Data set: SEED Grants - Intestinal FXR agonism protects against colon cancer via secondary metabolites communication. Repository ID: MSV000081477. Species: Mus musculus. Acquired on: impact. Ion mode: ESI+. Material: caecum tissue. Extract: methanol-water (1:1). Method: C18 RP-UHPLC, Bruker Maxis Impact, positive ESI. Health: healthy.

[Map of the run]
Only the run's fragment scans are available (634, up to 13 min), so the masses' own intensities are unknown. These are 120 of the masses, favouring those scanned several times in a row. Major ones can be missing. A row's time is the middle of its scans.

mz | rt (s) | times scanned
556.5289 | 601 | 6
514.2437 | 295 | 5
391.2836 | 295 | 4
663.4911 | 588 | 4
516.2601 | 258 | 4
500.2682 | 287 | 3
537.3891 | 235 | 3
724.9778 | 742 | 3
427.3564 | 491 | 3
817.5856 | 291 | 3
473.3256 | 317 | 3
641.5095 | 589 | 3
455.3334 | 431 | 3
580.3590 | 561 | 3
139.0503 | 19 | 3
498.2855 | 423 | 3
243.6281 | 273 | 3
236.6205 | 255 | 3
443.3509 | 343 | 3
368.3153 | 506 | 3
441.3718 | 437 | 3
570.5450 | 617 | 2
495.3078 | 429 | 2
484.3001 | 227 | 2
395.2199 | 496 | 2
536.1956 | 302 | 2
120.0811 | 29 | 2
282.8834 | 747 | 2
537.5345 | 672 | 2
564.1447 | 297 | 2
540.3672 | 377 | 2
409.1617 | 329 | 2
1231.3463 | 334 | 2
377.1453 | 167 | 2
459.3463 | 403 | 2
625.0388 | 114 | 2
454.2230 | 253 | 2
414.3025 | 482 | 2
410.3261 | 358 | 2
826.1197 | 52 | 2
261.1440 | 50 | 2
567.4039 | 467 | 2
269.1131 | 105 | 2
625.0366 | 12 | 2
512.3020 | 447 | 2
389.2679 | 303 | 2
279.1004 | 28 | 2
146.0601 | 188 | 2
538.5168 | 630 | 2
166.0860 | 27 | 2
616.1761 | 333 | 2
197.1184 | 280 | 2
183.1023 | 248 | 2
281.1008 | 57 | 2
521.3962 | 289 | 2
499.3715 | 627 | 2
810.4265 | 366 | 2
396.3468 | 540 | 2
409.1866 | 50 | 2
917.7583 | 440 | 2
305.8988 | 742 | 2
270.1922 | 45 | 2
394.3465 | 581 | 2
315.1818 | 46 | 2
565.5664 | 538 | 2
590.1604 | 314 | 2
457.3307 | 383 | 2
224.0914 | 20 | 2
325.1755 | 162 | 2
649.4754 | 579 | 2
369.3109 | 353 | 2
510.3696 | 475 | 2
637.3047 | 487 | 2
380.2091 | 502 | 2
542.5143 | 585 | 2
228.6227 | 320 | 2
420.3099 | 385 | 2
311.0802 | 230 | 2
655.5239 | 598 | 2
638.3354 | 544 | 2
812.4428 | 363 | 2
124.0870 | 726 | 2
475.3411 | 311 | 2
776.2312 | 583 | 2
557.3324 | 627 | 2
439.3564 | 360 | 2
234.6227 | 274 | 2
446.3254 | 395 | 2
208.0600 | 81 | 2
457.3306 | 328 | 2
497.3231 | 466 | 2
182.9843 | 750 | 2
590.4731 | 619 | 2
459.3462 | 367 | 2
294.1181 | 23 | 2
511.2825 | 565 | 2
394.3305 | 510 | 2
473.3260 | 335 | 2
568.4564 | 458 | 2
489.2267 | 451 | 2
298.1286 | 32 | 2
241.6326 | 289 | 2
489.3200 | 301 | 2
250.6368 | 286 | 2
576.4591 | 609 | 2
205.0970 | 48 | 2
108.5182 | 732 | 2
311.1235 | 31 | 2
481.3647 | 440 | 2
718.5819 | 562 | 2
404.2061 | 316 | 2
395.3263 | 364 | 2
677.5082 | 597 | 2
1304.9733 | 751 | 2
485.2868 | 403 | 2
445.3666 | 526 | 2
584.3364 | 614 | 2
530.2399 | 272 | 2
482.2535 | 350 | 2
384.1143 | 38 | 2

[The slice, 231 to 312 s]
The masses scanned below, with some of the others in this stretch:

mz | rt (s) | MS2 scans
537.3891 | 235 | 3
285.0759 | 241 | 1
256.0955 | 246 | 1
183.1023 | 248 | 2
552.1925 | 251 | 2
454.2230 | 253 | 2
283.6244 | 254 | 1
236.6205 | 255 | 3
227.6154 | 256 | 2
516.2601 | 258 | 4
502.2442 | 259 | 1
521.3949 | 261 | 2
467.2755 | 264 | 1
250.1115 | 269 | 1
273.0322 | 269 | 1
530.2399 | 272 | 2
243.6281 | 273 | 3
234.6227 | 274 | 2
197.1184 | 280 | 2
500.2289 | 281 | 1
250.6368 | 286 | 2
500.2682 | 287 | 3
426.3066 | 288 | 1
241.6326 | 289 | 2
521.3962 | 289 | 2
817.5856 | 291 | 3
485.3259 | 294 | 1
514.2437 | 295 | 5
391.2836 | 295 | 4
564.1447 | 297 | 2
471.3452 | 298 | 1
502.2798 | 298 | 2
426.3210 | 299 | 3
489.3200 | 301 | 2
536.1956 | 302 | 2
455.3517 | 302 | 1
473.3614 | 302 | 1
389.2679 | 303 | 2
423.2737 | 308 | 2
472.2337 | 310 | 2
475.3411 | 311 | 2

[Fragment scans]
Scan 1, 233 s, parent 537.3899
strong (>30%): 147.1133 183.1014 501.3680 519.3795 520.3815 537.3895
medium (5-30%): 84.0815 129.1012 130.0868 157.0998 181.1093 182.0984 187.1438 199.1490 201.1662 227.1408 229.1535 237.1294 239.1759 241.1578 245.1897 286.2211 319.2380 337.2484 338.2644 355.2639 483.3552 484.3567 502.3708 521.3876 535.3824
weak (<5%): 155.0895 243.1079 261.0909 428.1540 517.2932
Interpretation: Likely formula C30H52N2O6 ([M+H]+, ion C30H53N2O6+). Likely class: Steroids and steroid derivatives.
Peaks:
  m/z 84.0815 C5H10N+
  m/z 130.0868 C6H12NO2+
  m/z 147.1133 C6H15N2O2+
  m/z 183.1014 C10H15O3+
  m/z 187.1438 C9H19N2O2+
  m/z 199.1490 C15H19+
  m/z 239.1759 C13H23N2O2+
  m/z 241.1578 C17H21O+
  m/z 245.1897 C17H25O+
  m/z 261.0909 C18H13O2+
  m/z 319.2380 C19H31N2O2+
  m/z 337.2484 C19H33N2O3+
  m/z 483.3552 C27H49NO6+•
  m/z 501.3680 C30H49N2O4+ (2 H2O lost)
  m/z 519.3795 C30H51N2O5+ (H2O lost)

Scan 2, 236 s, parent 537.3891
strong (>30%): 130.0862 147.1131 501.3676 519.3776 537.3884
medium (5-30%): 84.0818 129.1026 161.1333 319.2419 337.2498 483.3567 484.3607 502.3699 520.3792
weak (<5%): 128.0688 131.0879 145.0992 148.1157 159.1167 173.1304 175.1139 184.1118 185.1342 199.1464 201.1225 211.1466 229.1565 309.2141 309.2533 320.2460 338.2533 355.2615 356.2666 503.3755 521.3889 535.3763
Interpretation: Likely formula C30H52N2O6 ([M+H]+, ion C30H53N2O6+). Likely class: Steroids and steroid derivatives.
Peaks:
  m/z 129.1026 C6H13N2O+
  m/z 130.0862 C6H12NO2+
  m/z 147.1131 C6H15N2O2+
  m/z 159.1167 C12H15+
  m/z 161.1333 C12H17+
  m/z 184.1118 C13H14N+
  m/z 201.1225 C9H17N2O3+
  m/z 309.2533 C18H33N2O2+
  m/z 337.2498 C19H33N2O3+
  m/z 483.3567 C30H47N2O3+ (3 H2O lost)
  m/z 501.3676 C30H49N2O4+ (2 H2O lost)
  m/z 519.3776 C30H51N2O5+ (H2O lost)
  m/z 537.3884 precursor

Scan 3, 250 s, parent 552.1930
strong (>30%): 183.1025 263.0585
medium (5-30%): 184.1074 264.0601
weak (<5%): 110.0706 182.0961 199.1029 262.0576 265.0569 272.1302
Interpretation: Best formula C22H24F3N9O5 as [M+H]+; not identified further.

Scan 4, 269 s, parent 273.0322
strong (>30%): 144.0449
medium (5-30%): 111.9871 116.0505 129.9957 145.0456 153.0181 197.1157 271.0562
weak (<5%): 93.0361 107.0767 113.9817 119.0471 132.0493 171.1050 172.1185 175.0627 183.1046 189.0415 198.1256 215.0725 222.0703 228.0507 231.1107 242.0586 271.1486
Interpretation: Likely formula C13H8N2O3S ([M+H]+, ion C13H9N2O3S+). A better scan would help confirm this.
Peaks:
  m/z 116.0505 C8H6N+ (C5H3NO3S lost)
  m/z 129.9957 C4H4NO2S+ (C9H5NO lost)
  m/z 144.0449 C9H6NO+ (C4H3NO2S lost)
Structure candidates for C13H8N2O3S [M+H]+, most likely first:
  Indolokine A5, O=C(O)c1csc(C(=O)c2c[nH]c3ccccc23)n1, p=29%
  1H-indole-3-carbonyl 1,3-thiazole-4-carboxylate, O=C(OC(=O)c1c[nH]c2ccccc12)c1cscn1, p=7%
  other, p=64%

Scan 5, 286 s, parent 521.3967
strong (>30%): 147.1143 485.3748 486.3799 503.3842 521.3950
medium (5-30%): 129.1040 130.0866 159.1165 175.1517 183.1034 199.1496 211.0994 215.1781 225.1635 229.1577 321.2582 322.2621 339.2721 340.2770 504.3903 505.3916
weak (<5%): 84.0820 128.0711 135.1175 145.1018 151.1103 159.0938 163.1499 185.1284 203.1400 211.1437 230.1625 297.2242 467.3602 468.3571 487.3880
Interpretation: [M+H]+ of C30H52N2O5: Lys-DCA, CC(CCC(=O)NC(CCCCN)C(=O)O)C1CCC2C3CCC4CC(O)CCC4(C)C3CC(O)C12C, or an isomer much like it. Likely class: Steroids and steroid derivatives.
Peaks:
  m/z 130.0866 C6H12NO2+
  m/z 159.1165 C12H15+
  m/z 185.1284 C9H17N2O2+
  m/z 225.1635 C17H21+
  m/z 485.3748 C30H49N2O3+ (2 H2O lost)
  m/z 503.3842 C30H51N2O4+ (H2O lost)
  m/z 521.3950 precursor
Structure candidates for C30H52N2O5 [M+H]+, most likely first:
  Lys-DCA, CC(CCC(=O)NC(CCCCN)C(=O)O)C1CCC2C3CCC4CC(O)CCC4(C)C3CC(O)C12C, p=15%
  CC(CCC(=O)NCCCCC(N)C(=O)O)C1CCC2C3CCC4CC(O)CCC4(C)C3CC(O)C12C, p=3%
  other, p=82%

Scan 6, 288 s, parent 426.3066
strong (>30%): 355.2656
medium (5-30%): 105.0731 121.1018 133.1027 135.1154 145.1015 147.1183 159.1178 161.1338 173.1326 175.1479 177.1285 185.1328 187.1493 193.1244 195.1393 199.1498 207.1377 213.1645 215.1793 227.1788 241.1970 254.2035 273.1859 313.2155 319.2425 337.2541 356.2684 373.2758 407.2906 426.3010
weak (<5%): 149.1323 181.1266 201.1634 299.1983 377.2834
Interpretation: By mass alone: 173.1326 C13H17+, 145.1015 C11H13+, 121.1018 C9H13+.

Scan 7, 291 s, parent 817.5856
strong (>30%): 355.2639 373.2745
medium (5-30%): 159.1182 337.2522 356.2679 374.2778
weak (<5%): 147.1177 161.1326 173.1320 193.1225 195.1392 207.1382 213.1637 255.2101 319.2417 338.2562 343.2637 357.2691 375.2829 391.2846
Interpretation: The ion is C48H81O10+. Likely class: Steroids and steroid derivatives.
Peaks:
  m/z 337.2522 C24H33O+
  m/z 355.2639 C24H35O2+
  m/z 373.2745 C24H37O3+
  m/z 391.2846 C24H39O4+

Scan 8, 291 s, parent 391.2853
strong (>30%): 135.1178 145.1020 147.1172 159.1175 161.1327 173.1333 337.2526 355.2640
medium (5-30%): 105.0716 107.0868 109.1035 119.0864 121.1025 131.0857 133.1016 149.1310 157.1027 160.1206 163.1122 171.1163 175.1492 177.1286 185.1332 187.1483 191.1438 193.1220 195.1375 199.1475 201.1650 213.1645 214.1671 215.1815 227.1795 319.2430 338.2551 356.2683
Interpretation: Likely formula C24H38O4 ([M+H]+, ion C24H39O4+). Likely class: Steroids and steroid derivatives.
Peaks:
  m/z 119.0864 C9H11+
  m/z 131.0857 C10H11+
  m/z 133.1016 C10H13+
  m/z 135.1178 C10H15+
  m/z 145.1020 C11H13+
  m/z 147.1172 C11H15+
  m/z 159.1175 C12H15+
  m/z 161.1327 C12H17+
  m/z 163.1122 C11H15O+
  m/z 171.1163 C13H15+
  m/z 173.1333 C13H17+
  m/z 185.1332 C14H17+
  m/z 187.1483 C14H19+
  m/z 191.1438 C13H19O+
  m/z 193.1220 C12H17O2+ (C12H22O2 lost)
  m/z 195.1375 C12H19O2+ (C12H20O2 lost)
  m/z 199.1475 C15H19+ (C9H20O4 lost)
  m/z 213.1645 C16H21+ (C8H18O4 lost)
  m/z 227.1795 C17H23+ (C7H16O4 lost)
  m/z 319.2430 C24H31+
  m/z 337.2526 C24H33O+ (3 H2O lost)
  m/z 355.2640 C24H35O2+ (2 H2O lost)
Structure candidates, most likely first:
  CC(CCC(=O)O)C1CCC2C3CC(=O)C4CC(O)CCC4(C)C3CCC12C as [M+H]+, p=16%
  3beta,7beta-Dihydroxychol-5-en-24-oic Acid, CC(CCC(=O)O)C1CCC2C3C(O)C=C4CC(O)CCC4(C)C3CCC12C as [M+H]+, p=6%
  Muricholic acid, CC(CCC(=O)O)C1CCC2C3C(O)C(O)C4CC(O)CCC4(C)C3CCC12C as [M+H-H2O]+, p=4%
  12alpha-hydroxy-3-oxo-5beta-cholan-24-oate, CC(CCC(=O)O)C1CCC2C3CCC4CC(=O)CCC4(C)C3CC(O)C12C as [M+H]+, p=4%
  other, p=70%

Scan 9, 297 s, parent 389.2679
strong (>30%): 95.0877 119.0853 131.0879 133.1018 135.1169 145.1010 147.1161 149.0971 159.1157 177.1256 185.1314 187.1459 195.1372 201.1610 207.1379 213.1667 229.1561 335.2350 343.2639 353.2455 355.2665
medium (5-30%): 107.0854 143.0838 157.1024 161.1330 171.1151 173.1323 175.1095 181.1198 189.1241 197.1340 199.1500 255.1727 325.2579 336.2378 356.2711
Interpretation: The ion is C24H37O4+. A better scan would help confirm this.

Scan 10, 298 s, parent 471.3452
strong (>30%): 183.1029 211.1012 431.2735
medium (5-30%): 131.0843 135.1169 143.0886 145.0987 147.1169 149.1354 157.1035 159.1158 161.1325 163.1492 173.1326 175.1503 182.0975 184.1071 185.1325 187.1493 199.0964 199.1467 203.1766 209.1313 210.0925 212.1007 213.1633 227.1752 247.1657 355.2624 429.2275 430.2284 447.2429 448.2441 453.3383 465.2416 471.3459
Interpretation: Ion formula probably C30H47O4+.

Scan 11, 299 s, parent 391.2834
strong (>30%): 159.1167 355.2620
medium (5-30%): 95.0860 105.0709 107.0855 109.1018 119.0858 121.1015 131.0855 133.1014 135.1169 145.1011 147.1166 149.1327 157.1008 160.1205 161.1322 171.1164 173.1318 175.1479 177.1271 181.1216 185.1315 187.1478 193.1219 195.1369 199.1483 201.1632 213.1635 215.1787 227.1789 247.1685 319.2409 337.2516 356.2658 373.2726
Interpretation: The ion is C24H39O4+. Likely class: Steroids and steroid derivatives.
Peaks:
  m/z 95.0860 C7H11+
  m/z 105.0709 C8H9+
  m/z 107.0855 C8H11+
  m/z 109.1018 C8H13+
  m/z 119.0858 C9H11+
  m/z 121.1015 C9H13+
  m/z 131.0855 C10H11+
  m/z 133.1014 C10H13+
  m/z 135.1169 C10H15+
  m/z 145.1011 C11H13+
  m/z 147.1166 C11H15+
  m/z 149.1327 C11H17+
  m/z 157.1008 C12H13+
  m/z 159.1167 C12H15+
  m/z 161.1322 C12H17+
  m/z 171.1164 C13H15+
  m/z 173.1318 C13H17+
  m/z 175.1479 C13H19+
  m/z 177.1271 C12H17O+
  m/z 181.1216 C11H17O2+
  m/z 187.1478 C14H19+
  m/z 193.1219 C12H17O2+ (C12H22O2 lost)
  m/z 199.1483 C15H19+ (C9H20O4 lost)
  m/z 201.1632 C15H21+ (C9H18O4 lost)
  m/z 213.1635 C16H21+ (C8H18O4 lost)
  m/z 215.1787 C16H23+ (C8H16O4 lost)
  m/z 227.1789 C17H23+ (C7H16O4 lost)
  m/z 247.1685 C16H23O2+ (C8H16O2 lost)
  m/z 337.2516 C24H33O+ (3 H2O lost)
  m/z 355.2620 C24H35O2+ (2 H2O lost)
  m/z 373.2726 C24H37O3+ (H2O lost)

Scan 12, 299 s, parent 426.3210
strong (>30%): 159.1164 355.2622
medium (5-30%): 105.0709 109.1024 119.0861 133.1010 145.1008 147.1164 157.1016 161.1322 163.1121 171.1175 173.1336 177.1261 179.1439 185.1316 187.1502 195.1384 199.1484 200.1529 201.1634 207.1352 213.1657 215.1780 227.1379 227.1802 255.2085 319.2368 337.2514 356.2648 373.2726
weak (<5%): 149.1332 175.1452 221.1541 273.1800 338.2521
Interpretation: Level 3: C24H40O5 | [M+NH4]+ | cholic acid or isomer | CC(CCC(=O)O)C1CCC2C3C(O)CC4CC(O)CCC4(C)C3CC(O)C12C. Class: Steroids and steroid derivatives.
Peaks:
  m/z 105.0709 C8H9+
  m/z 119.0861 C9H11+
  m/z 133.1010 C10H13+
  m/z 145.1008 C11H13+
  m/z 147.1164 C11H15+
  m/z 157.1016 C12H13+
  m/z 159.1164 C12H15+
  m/z 161.1322 C12H17+
  m/z 171.1175 C13H15+
  m/z 173.1336 C13H17+
  m/z 199.1484 C15H19+
  m/z 201.1634 C15H21+
  m/z 227.1802 C17H23+
  m/z 355.2622 C24H35O2+

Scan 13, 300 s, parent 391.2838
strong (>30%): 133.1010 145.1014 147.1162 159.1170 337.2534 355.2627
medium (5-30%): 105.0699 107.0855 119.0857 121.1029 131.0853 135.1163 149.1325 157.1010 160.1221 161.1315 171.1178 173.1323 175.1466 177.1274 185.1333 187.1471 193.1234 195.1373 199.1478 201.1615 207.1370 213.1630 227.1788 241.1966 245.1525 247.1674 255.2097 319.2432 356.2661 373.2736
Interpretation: Appears at about the same time as scan 12, and the two masses fit one molecule, C24H40O5, as [M+NH4]+ there and [M+H-H2O]+ here. That would make the ion C24H39O4+.
Peaks:
  m/z 105.0699 C8H9+
  m/z 107.0855 C8H11+
  m/z 119.0857 C9H11+
  m/z 131.0853 C10H11+
  m/z 133.1010 C10H13+
  m/z 135.1163 C10H15+
  m/z 145.1014 C11H13+
  m/z 147.1162 C11H15+
  m/z 149.1325 C11H17+
  m/z 157.1010 C12H13+
  m/z 159.1170 C12H15+
  m/z 171.1178 C13H15+
  m/z 173.1323 C13H17+
  m/z 177.1274 C12H17O+
  m/z 185.1333 C14H17+
  m/z 193.1234 C12H17O2+ (C12H22O2 lost)
  m/z 195.1373 C12H19O2+ (C12H20O2 lost)
  m/z 199.1478 C15H19+ (C9H20O4 lost)
  m/z 213.1630 C16H21+ (C8H18O4 lost)
  m/z 227.1788 C17H23+ (C7H16O4 lost)
  m/z 319.2432 C24H31+
  m/z 337.2534 C24H33O+ (3 H2O lost)
  m/z 355.2627 C24H35O2+ (2 H2O lost)
  m/z 373.2736 C24H37O3+ (H2O lost)

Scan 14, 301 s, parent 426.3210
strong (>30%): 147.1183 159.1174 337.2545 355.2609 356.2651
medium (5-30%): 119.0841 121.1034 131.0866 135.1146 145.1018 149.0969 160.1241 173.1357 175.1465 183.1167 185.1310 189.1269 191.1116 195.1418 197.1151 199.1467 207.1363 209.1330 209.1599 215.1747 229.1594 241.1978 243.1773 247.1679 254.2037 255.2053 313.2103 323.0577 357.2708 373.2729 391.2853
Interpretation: The ion is C24H44NO5+. A better scan would help confirm this.

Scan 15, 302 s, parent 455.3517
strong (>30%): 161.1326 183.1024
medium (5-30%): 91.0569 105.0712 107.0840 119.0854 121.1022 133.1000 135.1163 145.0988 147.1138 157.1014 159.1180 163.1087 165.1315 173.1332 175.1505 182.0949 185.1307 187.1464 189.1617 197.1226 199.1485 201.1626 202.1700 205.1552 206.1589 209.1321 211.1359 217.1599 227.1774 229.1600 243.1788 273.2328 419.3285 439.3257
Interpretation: The ion is C30H47O3+.

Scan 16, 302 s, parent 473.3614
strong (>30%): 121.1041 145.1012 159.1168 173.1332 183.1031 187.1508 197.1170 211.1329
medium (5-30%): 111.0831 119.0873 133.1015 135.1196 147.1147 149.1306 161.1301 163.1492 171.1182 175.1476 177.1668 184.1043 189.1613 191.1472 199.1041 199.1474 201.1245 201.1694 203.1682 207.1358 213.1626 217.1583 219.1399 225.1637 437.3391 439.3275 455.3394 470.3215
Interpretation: The ion is C30H49O4+.

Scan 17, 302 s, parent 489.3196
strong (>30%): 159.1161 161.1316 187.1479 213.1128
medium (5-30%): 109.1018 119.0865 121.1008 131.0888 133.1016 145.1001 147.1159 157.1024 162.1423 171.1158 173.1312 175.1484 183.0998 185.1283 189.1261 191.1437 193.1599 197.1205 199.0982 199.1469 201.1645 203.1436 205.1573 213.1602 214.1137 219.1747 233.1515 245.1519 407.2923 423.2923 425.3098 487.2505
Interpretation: The ion is C29H45O6+. A better scan would help confirm this.

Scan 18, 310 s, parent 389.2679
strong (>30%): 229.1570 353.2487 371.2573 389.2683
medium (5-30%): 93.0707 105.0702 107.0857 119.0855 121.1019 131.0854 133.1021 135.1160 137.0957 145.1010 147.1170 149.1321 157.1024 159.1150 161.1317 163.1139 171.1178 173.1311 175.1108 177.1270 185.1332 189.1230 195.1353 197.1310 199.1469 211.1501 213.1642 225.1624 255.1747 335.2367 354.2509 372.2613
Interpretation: The ion is C24H37O4+. Likely class: Steroids and steroid derivatives.
Peaks:
  m/z 93.0707 C7H9+
  m/z 105.0702 C8H9+
  m/z 107.0857 C8H11+
  m/z 119.0855 C9H11+
  m/z 121.1019 C9H13+
  m/z 131.0854 C10H11+
  m/z 133.1021 C10H13+
  m/z 135.1160 C10H15+
  m/z 137.0957 C9H13O+
  m/z 145.1010 C11H13+
  m/z 147.1170 C11H15+
  m/z 149.1321 C11H17+
  m/z 161.1317 C12H17+
  m/z 171.1178 C13H15+
  m/z 177.1270 C12H17O+
  m/z 185.1332 C14H17+
  m/z 213.1642 C16H21+ (C8H16O4 lost)
  m/z 255.1747 C18H23O+ (C6H14O3 lost)
  m/z 335.2367 C24H31O+ (3 H2O lost)
  m/z 353.2487 C24H33O2+ (2 H2O lost)
  m/z 371.2573 C24H35O3+ (H2O lost)
  m/z 389.2683 precursor

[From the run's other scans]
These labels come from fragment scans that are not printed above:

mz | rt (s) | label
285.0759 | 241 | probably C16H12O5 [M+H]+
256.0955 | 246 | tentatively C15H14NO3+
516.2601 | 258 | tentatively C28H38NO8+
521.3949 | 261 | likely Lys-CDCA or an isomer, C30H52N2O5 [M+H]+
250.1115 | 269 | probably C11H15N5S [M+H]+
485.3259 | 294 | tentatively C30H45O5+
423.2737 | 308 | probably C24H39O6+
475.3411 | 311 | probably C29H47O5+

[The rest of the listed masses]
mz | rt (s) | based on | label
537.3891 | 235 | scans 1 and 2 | probably C30H52N2O6 [M+H]+
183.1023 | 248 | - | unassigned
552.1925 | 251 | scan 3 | probably C22H24F3N9O5 [M+H]+
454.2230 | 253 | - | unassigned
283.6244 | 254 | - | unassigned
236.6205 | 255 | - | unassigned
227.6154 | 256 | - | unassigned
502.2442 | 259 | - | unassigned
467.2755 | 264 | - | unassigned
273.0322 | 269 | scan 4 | probably C13H8N2O3S [M+H]+
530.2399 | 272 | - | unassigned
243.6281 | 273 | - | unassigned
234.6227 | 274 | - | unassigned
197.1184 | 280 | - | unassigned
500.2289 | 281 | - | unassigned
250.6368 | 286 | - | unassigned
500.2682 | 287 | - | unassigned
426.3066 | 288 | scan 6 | unassigned
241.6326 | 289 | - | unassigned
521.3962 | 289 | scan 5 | Lys-DCA or an isomer, C30H52N2O5 [M+H]+
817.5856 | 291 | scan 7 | C48H81O10+
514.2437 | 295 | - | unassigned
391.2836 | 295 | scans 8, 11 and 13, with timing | probably [M+H-H2O]+ of the molecule that gives 426.3210 (tentatively cholic acid or an isomer)
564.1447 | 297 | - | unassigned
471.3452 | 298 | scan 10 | tentatively C30H47O4+
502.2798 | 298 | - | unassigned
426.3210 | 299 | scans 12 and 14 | tentatively cholic acid or an isomer, C24H40O5 [M+NH4]+
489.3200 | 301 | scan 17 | probably C29H45O6+
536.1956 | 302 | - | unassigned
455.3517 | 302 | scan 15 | probably C30H47O3+
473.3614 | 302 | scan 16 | probably C30H49O4+
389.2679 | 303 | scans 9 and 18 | probably C24H37O4+
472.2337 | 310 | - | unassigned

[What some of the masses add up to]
- At 299 s, 2 masses probably come from one molecule, tentatively cholic acid or an isomer (C24H40O5): 426.3210 [M+NH4]+ and 391.2836 [M+H-H2O]+.